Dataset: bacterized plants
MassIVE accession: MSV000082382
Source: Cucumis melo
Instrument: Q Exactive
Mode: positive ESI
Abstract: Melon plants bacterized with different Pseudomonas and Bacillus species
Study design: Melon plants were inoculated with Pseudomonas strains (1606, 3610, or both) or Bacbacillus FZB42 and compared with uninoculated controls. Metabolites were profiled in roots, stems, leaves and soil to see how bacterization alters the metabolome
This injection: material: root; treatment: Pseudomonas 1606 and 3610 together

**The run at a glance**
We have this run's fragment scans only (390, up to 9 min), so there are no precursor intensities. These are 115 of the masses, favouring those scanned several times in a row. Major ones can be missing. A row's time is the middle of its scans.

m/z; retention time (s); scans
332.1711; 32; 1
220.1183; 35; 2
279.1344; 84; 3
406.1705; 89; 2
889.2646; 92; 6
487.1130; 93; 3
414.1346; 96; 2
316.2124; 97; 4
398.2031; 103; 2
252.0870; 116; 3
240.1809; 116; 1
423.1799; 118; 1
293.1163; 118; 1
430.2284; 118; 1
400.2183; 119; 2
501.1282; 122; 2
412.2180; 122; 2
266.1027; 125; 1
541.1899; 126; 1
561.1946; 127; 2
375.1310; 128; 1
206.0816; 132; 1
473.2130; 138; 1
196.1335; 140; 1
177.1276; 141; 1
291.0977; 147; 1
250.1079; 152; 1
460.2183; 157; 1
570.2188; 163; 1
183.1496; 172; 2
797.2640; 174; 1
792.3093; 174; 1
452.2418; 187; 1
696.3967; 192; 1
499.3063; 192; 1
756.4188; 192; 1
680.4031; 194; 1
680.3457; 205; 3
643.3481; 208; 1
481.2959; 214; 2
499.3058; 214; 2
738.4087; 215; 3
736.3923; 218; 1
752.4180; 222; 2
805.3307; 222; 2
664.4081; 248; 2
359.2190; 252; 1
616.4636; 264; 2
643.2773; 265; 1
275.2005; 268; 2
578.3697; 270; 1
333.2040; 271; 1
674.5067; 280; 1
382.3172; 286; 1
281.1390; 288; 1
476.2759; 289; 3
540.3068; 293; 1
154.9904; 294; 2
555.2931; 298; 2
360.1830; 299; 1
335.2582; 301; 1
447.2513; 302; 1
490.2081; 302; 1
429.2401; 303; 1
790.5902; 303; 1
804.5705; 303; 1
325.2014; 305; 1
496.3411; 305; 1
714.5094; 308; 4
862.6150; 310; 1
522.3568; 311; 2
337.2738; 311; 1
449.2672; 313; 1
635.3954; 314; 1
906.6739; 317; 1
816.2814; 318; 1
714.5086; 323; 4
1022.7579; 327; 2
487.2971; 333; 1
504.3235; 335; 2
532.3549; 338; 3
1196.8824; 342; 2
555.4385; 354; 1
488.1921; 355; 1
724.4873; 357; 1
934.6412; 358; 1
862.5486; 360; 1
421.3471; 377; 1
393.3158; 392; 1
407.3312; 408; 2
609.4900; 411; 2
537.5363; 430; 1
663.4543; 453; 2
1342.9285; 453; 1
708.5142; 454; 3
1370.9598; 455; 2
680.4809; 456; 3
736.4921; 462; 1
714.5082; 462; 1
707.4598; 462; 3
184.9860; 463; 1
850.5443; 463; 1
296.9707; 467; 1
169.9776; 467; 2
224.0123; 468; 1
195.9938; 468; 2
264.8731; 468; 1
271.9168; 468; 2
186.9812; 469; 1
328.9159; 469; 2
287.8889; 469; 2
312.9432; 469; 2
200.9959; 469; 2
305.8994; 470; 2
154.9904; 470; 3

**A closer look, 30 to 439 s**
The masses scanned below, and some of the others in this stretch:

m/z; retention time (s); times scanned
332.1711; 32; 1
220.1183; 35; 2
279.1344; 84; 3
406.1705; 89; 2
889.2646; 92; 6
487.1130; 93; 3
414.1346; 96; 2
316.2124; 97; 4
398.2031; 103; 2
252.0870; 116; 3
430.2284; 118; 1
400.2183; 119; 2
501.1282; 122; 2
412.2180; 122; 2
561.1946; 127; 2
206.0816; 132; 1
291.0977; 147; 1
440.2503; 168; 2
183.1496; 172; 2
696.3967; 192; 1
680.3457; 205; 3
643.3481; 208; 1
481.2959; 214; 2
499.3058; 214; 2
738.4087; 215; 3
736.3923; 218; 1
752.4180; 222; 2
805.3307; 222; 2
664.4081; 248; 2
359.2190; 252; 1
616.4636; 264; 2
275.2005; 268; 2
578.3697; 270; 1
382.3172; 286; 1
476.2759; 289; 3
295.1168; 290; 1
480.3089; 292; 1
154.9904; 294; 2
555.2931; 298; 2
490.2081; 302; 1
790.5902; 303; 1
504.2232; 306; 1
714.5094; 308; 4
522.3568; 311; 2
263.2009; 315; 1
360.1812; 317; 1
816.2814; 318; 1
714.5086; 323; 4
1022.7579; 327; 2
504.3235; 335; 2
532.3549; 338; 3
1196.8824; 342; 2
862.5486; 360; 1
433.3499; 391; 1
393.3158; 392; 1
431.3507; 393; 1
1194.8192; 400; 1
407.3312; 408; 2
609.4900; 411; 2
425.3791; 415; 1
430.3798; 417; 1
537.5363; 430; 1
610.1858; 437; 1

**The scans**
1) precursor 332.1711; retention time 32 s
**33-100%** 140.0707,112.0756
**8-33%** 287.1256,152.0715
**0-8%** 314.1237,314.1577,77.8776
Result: Fragments with one fitting formula: 140.0707 C7H10NO2+, 112.0756 C6H10NO+. Formula: undetermined. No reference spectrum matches.

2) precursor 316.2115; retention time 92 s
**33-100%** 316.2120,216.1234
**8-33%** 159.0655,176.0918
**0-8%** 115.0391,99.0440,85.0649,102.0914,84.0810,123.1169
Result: [M+H]+ of C16H29NO5; best candidate, uncertain: COC(=O)CCC(=O)OCCN1C(C)(C)CC(O)CC1(C)C.
Ranked candidates for C16H29NO5 [M+H]+: COC(=O)CCC(=O)OCCN1C(C)(C)CC(O)CC1(C)C (66%); C=C(CC(=O)OC)OOCCN1C(C)(C)CC(O)CC1(C)C (6%); COC(=O)CCC(=O)OCCN1C(C)(C)CCC(O)C1(C)C (3%); none of these (25%)
Peak assignments: 316.2120: C16H30NO5+ (precursor); 216.1234: C10H18NO4+; 176.0918: C7H14NO4+; 159.0655: C7H11O4+; 115.0391: C5H7O3+; 102.0914: C5H12NO+; 99.0440: C5H7O2+; 85.0649: C5H9O+; 84.0810: C5H10N+

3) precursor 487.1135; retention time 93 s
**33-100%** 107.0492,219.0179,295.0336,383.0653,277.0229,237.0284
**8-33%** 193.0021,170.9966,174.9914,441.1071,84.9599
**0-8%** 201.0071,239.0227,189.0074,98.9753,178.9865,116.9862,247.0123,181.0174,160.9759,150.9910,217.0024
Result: Fragments with one fitting formula: 107.0492 C7H7O+. Candidate ion formulas, none certain: C17H29O12P2+, score 0.43. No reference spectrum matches.

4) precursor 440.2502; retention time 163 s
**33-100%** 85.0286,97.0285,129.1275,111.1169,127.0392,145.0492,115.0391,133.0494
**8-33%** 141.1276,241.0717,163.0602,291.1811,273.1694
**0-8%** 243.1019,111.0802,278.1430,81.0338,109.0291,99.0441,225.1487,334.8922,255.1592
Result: Ion C19H38NO10+, likely [M+NH4]+ of C19H34O10; structure open. Class: Fatty Acyls.
Peak assignments: 291.1811: C14H27O6+; 273.1694: C14H25O5+; 241.0717: C11H13O6+; 225.1487: C13H21O3+; 163.0602: C6H11O5+; 145.0492: C6H9O4+; 141.1276: C9H17O+; 133.0494: C5H9O4+; 129.1275: C8H17O+; 127.0392: C6H7O3+; 115.0391: C5H7O3+; 111.1169: C8H15+; 111.0802: C7H11O+; 109.0291: C6H5O2+; 99.0441: C5H7O2+; 97.0285: C5H5O2+; 85.0286: C4H5O2+; 81.0338: C5H5O+

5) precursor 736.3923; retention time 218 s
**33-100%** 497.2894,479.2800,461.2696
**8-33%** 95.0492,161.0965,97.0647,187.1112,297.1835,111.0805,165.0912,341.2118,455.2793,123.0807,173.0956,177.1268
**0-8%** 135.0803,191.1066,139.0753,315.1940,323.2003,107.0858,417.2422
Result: C38H54O13, [M+NH4]+: CC(=O)OC(C)(C)C=CC(=O)C(C)(O)C1C(O)CC2(C)C3CC=C4C(C=C(OC5OC(CO)C(O)C(O)C5O)C(=O)C4(C)C)C3(C)C(=O)CC12C or an isomer (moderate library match). Alternative with the same formula: CC(=O)OC(C)(C)C=CC(=O)C(C)(O)C1C(O)CC2(C)C3CC=C4C(=CC(OC5OC(CO)C(O)C(O)C5O)C(=O)C4(C)C)C3(C)C(=O)CC12C. Compound class: Lipids and lipid-like molecules / Steroids and steroid derivatives.
Peak assignments: 497.2894: C30H41O6+; 479.2800: C30H39O5+; 341.2118: C22H29O3+; 191.1066: C12H15O2+; 187.1112: C13H15O+; 177.1268: C12H17O+; 173.0956: C12H13O+; 161.0965: C11H13O+; 135.0803: C9H11O+; 123.0807: C8H11O+; 111.0805: C7H11O+; 107.0858: C8H11+; 97.0647: C6H9O+; 95.0492: C6H7O+

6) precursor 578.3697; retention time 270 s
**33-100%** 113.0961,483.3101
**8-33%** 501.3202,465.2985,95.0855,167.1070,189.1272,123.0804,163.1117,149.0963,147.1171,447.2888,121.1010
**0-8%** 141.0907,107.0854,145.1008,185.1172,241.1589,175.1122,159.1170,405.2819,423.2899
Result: Formula C32H48O8, ion [M+NH4]+. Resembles Dihydrocucurbitacin b (CC(=O)OC(C)(C)CCC(=O)C(C)(O)C1C(O)CC2(C)C3CC=C4C(CC(O)C(=O)C4(C)C)C3(C)C(=O)CC12C) but not peak for peak; possibly an isomer. Belongs to Lipids and lipid-like molecules > Steroids and steroid derivatives.
Peak assignments: 501.3202: C30H45O6+; 483.3101: C30H43O5+; 465.2985: C30H41O4+; 447.2888: C30H39O3+; 189.1272: C13H17O+; 185.1172: C10H17O3+; 175.1122: C12H15O+; 167.1070: C10H15O2+; 163.1117: C11H15O+; 159.1170: C12H15+; 149.0963: C10H13O+; 147.1171: C11H15+; 145.1008: C11H13+; 141.0907: C8H13O2+; 123.0804: C8H11O+; 121.1010: C9H13+; 113.0961: C7H13O+; 107.0854: C8H11+; 95.0855: C7H11+

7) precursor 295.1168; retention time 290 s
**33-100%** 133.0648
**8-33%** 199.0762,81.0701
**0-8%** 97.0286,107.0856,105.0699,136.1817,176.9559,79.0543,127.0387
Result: Ion formula C15H19O6+; adduct and structure open.
Peak assignments: 199.0762: C13H11O2+; 133.0648: C9H9O+; 107.0856: C8H11+; 97.0286: C5H5O2+; 81.0701: C6H9+

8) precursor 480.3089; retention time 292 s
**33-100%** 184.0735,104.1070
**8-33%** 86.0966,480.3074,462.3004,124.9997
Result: [M+H]+ of LPC 15:1, C23H46NO7P (rule-based lipid annotation).
Peak assignments: 480.3074: C23H47NO7P+ (precursor); 184.0735: C5H15NO4P+; 124.9997: C2H6O4P+; 104.1070: C5H14NO+; 86.0966: C5H12N+

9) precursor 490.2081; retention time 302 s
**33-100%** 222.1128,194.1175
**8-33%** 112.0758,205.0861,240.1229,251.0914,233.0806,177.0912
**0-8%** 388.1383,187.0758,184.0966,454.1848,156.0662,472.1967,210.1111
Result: Tentative composition C25H32NO9+.
Peak assignments: 388.1383: C20H22NO7+; 251.0914: C13H15O5+; 240.1229: C12H18NO4+; 233.0806: C13H13O4+; 222.1128: C12H16NO3+; 205.0861: C12H13O3+; 194.1175: C11H16NO2+; 187.0758: C12H11O2+; 184.0966: C9H14NO3+; 177.0912: C11H13O2+; 112.0758: C6H10NO+

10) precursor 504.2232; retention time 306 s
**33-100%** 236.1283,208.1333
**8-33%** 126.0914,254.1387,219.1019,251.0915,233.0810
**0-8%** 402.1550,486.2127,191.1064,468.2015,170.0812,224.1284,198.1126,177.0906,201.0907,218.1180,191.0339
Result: Ion formula C26H34NO9+; adduct and structure open.
Peak assignments: 486.2127: C26H32NO8+; 468.2015: C26H30NO7+; 402.1550: C21H24NO7+; 254.1387: C13H20NO4+; 251.0915: C13H15O5+; 236.1283: C13H18NO3+; 233.0810: C13H13O4+; 219.1019: C13H15O3+; 208.1333: C12H18NO2+; 191.1064: C12H15O2+; 126.0914: C7H12NO+

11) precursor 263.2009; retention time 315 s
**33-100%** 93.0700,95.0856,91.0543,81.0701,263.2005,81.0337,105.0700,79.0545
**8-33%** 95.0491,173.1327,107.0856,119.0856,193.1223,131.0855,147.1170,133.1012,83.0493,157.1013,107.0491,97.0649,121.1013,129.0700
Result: Ion formula C17H27O2+; adduct and structure open.
Peak assignments: 263.2005: C17H27O2+ (precursor); 193.1223: C12H17O2+; 173.1327: C13H17+; 147.1170: C11H15+; 133.1012: C10H13+; 131.0855: C10H11+; 129.0700: C10H9+; 121.1013: C9H13+; 119.0856: C9H11+; 107.0856: C8H11+; 107.0491: C7H7O+; 105.0700: C8H9+; 97.0649: C6H9O+; 95.0856: C7H11+; 95.0491: C6H7O+; 93.0700: C7H9+; 91.0543: C7H7+; 83.0493: C5H7O+; 81.0701: C6H9+; 81.0337: C5H5O+; 79.0545: C6H7+

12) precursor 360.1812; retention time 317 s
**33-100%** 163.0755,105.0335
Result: Ion formula C20H26NO5+; adduct and structure open. Class: Benzene and substituted derivatives.
Peak assignments: 163.0755: C10H11O2+; 105.0335: C7H5O+

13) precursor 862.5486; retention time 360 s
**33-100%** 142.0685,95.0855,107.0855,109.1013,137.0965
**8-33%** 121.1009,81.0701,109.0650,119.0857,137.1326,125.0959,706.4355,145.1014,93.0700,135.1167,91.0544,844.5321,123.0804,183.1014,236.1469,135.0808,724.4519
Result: Fragments with one fitting formula: 145.1014 C11H13+, 137.1326 C10H17+, 137.0965 C9H13O+, 135.1167 C10H15+, 135.0808 C9H11O+, 123.0804 C8H11O+, 121.1009 C9H13+, 119.0857 C9H11+, 109.1013 C8H13+, 109.0650 C7H9O+, 107.0855 C8H11+, 95.0855 C7H11+, 93.0700 C7H9+, 91.0544 C7H7+, 81.0701 C6H9+. Formula: undetermined. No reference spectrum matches.

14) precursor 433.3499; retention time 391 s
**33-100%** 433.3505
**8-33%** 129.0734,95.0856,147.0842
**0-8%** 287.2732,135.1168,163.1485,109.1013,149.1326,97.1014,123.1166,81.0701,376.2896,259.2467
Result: Tentative composition C28H47O3+. The selected precursor is its M+2 isotope peak.

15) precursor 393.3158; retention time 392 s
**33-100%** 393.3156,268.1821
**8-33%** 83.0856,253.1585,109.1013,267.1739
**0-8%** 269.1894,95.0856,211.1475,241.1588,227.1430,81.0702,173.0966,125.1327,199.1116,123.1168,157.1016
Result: [M+H]+ of C28H40O; best candidate, uncertain: Ergosta-4,6,8(14),22-tetraen-3-one, CC(C)C(C)C=CC(C)C1CCC2=C3C=CC4=CC(=O)CCC4(C)C3CCC21C.
Ranked candidates for C28H40O [M+H]+: Ergosta-4,6,8(14),22-tetraen-3-one, CC(C)C(C)C=CC(C)C1CCC2=C3C=CC4=CC(=O)CCC4(C)C3CCC21C (65%); none of these (35%)
Peak assignments: 393.3156: C28H41O+ (precursor); 269.1894: C19H25O+; 268.1821: C19H24O+•; 267.1739: C19H23O+; 253.1585: C18H21O+; 241.1588: C17H21O+; 211.1475: C16H19+; 109.1013: C8H13+; 95.0856: C7H11+; 83.0856: C6H11+

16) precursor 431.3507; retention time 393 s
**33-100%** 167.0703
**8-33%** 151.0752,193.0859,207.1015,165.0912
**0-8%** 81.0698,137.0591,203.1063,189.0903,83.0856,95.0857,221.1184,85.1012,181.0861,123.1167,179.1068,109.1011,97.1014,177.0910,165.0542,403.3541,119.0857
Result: Ion C28H47O3+, likely [M+H]+ of C28H46O3; structure open.
Ranked candidates for C28H46O3 [M+H]+: CC(=CCC1=C(O)C(C)=C(C)C(=O)C1=O)CCCC(C)CCCC(C)CCCC(C)C (25%); CC1=C(C)C2=C(CCC(C)(CCCC(C)CCCC(C)CCCC(C)C)O2)C(=O)C1=O (19%); 2-hexadecyl-2,7,8-trimethyl-3,4-dihydrochromene-5,6-dione, CCCCCCCCCCCCCCCCC1(C)CCC2=C(O1)C(C)=C(C)C(=O)C2=O (3%); none of these (53%)
Peak assignments: 221.1184: C13H17O3+; 207.1015: C12H15O3+; 203.1063: C13H15O2+; 193.0859: C11H13O3+; 189.0903: C12H13O2+; 181.0861: C10H13O3+; 167.0703: C9H11O3+; 165.0912: C10H13O2+; 151.0752: C9H11O2+; 137.0591: C8H9O2+; 95.0857: C7H11+; 85.1012: C6H13+; 83.0856: C6H11+; 81.0698: C6H9+

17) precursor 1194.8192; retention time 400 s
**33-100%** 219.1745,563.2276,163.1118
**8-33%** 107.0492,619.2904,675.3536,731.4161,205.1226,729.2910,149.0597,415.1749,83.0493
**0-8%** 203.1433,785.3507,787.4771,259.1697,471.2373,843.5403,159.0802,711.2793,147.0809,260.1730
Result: Likely Antioxidant 1010, CC(C)(C)c1cc(CCC(=O)OCC(COC(=O)CCc2cc(C(C)(C)C)c(O)c(C(C)(C)C)c2)(COC(=O)CCc2cc(C(C)(C)C)c(O)c(C(C)(C)C)c2)COC(=O)CCc2cc(C(C)(C)C)c(O)c(C(C)(C)C)c2)cc(C(C)(C)C)c1O (C73H108O12, [M+NH4]+).
Ranked candidates for C73H108O12 [M+NH4]+: Antioxidant 1010, CC(C)(C)c1cc(CCC(=O)OCC(COC(=O)CCc2cc(C(C)(C)C)c(O)c(C(C)(C)C)c2)(COC(=O)CCc2cc(C(C)(C)C)c(O)c(C(C)(C)C)c2)COC(=O)CCc2cc(C(C)(C)C)c(O)c(C(C)(C)C)c2)cc(C(C)(C)C)c1O (85%); none of these (15%)
Peak assignments: 785.3507: C45H53O12+; 731.4161: C44H59O9+; 729.2910: C41H45O12+; 675.3536: C40H51O9+; 415.1749: C23H27O7+; 219.1745: C15H23O+ (piece *Cc1cc(C(C)(C)C)c(O)c(C(C)(C)C)c1); 205.1226: C13H17O2+; 203.1433: C14H19O+; 163.1118: C11H15O+; 149.0597: C9H9O2+; 107.0492: C7H7O+ hydroxybenzyl; 83.0493: C5H7O+

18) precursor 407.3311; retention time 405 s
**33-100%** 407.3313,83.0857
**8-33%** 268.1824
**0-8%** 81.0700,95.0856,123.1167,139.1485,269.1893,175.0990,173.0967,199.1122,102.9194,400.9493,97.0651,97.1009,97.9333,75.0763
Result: Tentative composition C29H43O+.
Peak assignments: 407.3313: C29H43O+ (precursor); 269.1893: C19H25O+; 268.1824: C19H24O+•; 199.1122: C14H15O+; 173.0967: C12H13O+; 139.1485: C10H19+; 123.1167: C9H15+; 95.0856: C7H11+; 83.0857: C6H11+; 81.0700: C6H9+

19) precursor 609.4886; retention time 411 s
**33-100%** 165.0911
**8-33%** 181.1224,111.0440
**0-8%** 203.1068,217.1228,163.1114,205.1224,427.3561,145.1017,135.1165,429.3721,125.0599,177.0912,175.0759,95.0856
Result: Tentative composition C40H65O4+.
Peak assignments: 217.1228: C14H17O2+; 203.1068: C13H15O2+; 181.1224: C11H17O2+; 165.0911: C10H13O2+; 163.1114: C11H15O+; 111.0440: C6H7O2+

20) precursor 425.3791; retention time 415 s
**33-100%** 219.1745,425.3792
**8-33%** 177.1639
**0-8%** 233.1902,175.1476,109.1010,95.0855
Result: Ion formula C30H49O+; adduct and structure open. Class: Prenol lipids.
Peak assignments: 425.3792: C30H49O+ (precursor); 233.1902: C16H25O+; 219.1745: C15H23O+; 177.1639: C13H21+; 175.1476: C13H19+; 109.1010: C8H13+; 95.0855: C7H11+

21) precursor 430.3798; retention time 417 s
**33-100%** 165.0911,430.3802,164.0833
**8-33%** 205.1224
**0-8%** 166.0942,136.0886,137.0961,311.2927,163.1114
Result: Formula: undetermined. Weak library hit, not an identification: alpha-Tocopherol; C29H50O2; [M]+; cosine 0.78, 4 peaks.

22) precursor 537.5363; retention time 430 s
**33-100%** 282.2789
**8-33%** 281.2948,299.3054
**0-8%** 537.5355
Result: Likely N-[2-(hexadecanoylamino)ethyl]hexadecanamide, CCCCCCCCCCCCCCCC(=O)NCCNC(=O)CCCCCCCCCCCCCCC or a close isomer (C34H68N2O2, [M+H]+).
Peak assignments: 537.5355: C34H69N2O2+ (precursor); 299.3054: C18H39N2O+; 282.2789: C18H36NO+; 281.2948: C18H37N2+

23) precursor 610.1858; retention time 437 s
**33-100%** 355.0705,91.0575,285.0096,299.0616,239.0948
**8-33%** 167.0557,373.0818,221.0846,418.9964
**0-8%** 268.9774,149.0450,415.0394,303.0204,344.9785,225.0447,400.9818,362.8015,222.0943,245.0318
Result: Reads as siloxane background ion.

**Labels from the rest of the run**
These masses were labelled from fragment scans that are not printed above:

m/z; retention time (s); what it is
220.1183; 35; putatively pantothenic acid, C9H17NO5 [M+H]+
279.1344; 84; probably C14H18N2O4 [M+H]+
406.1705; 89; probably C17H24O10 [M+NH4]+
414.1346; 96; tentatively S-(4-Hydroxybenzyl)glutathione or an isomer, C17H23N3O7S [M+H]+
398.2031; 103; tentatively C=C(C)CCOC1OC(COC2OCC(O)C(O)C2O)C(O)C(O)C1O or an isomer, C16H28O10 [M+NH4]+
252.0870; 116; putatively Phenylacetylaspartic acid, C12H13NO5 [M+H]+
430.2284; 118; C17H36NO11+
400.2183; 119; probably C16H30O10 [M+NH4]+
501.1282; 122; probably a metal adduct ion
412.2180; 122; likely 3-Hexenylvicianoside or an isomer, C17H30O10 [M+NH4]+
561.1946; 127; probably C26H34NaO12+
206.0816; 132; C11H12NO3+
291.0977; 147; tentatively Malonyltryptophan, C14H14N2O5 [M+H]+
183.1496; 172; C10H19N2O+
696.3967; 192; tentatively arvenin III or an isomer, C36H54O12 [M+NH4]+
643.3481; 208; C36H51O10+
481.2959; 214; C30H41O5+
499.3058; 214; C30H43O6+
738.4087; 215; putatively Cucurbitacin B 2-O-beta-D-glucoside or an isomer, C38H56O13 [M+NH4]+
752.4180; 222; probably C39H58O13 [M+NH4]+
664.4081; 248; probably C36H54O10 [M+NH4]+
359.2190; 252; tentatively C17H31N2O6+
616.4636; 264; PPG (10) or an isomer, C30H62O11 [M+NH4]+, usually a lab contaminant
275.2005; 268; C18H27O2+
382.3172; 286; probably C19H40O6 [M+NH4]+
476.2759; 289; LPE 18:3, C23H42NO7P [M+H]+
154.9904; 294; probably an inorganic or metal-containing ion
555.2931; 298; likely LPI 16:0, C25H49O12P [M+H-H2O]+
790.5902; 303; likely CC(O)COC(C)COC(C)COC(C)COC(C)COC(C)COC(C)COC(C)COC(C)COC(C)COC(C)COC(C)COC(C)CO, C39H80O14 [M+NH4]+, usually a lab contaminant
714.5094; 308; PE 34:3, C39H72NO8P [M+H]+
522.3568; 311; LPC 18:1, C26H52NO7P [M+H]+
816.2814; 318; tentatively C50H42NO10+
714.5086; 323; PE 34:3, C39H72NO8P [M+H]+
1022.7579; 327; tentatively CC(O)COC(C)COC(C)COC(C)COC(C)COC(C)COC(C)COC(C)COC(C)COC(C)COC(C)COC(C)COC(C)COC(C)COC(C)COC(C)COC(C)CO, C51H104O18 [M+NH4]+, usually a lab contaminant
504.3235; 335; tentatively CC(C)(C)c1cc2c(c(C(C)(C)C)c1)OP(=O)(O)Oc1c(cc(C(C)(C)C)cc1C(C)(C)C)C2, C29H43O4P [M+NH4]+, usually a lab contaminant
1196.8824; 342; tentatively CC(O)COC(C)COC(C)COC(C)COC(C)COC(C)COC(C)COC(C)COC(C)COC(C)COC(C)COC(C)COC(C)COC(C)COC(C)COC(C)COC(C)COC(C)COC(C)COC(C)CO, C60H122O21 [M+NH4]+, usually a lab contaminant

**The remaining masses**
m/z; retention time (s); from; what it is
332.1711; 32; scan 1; not assigned
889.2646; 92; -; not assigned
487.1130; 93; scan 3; not assigned
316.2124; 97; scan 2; tentatively COC(=O)CCC(=O)OCCN1C(C)(C)CC(O)CC1(C)C, C16H29NO5 [M+H]+, usually a lab contaminant
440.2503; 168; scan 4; probably C19H34O10 [M+NH4]+
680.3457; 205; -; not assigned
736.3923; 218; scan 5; tentatively CC(=O)OC(C)(C)C=CC(=O)C(C)(O)C1C(O)CC2(C)C3CC=C4C(C=C(OC5OC(CO)C(O)C(O)C5O)C(=O)C4(C)C)C3(C)C(=O)CC12C or an isomer, C38H54O13 [M+NH4]+
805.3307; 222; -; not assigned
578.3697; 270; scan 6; tentatively Dihydrocucurbitacin b or an isomer, C32H48O8 [M+NH4]+
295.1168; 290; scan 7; C15H19O6+
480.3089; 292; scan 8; LPC 15:1, C23H46NO7P [M+H]+
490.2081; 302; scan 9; tentatively C25H32NO9+
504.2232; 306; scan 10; C26H34NO9+
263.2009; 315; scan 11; C17H27O2+
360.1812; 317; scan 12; C20H26NO5+
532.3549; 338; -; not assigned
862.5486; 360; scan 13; not assigned
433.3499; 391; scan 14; perhaps an isotope peak of C28H47O3+
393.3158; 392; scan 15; tentatively Ergosta-4,6,8(14),22-tetraen-3-one, C28H40O [M+H]+
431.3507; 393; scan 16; probably C28H46O3 [M+H]+
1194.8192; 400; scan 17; likely Antioxidant 1010, C73H108O12 [M+NH4]+, usually a lab contaminant
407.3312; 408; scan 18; tentatively C29H43O+
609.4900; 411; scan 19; tentatively C40H65O4+
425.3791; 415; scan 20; C30H49O+
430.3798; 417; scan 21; not assigned
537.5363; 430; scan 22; likely N-[2-(hexadecanoylamino)ethyl]hexadecanamide or an isomer, C34H68N2O2 [M+H]+, usually a lab contaminant
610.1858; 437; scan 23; probably a siloxane background ion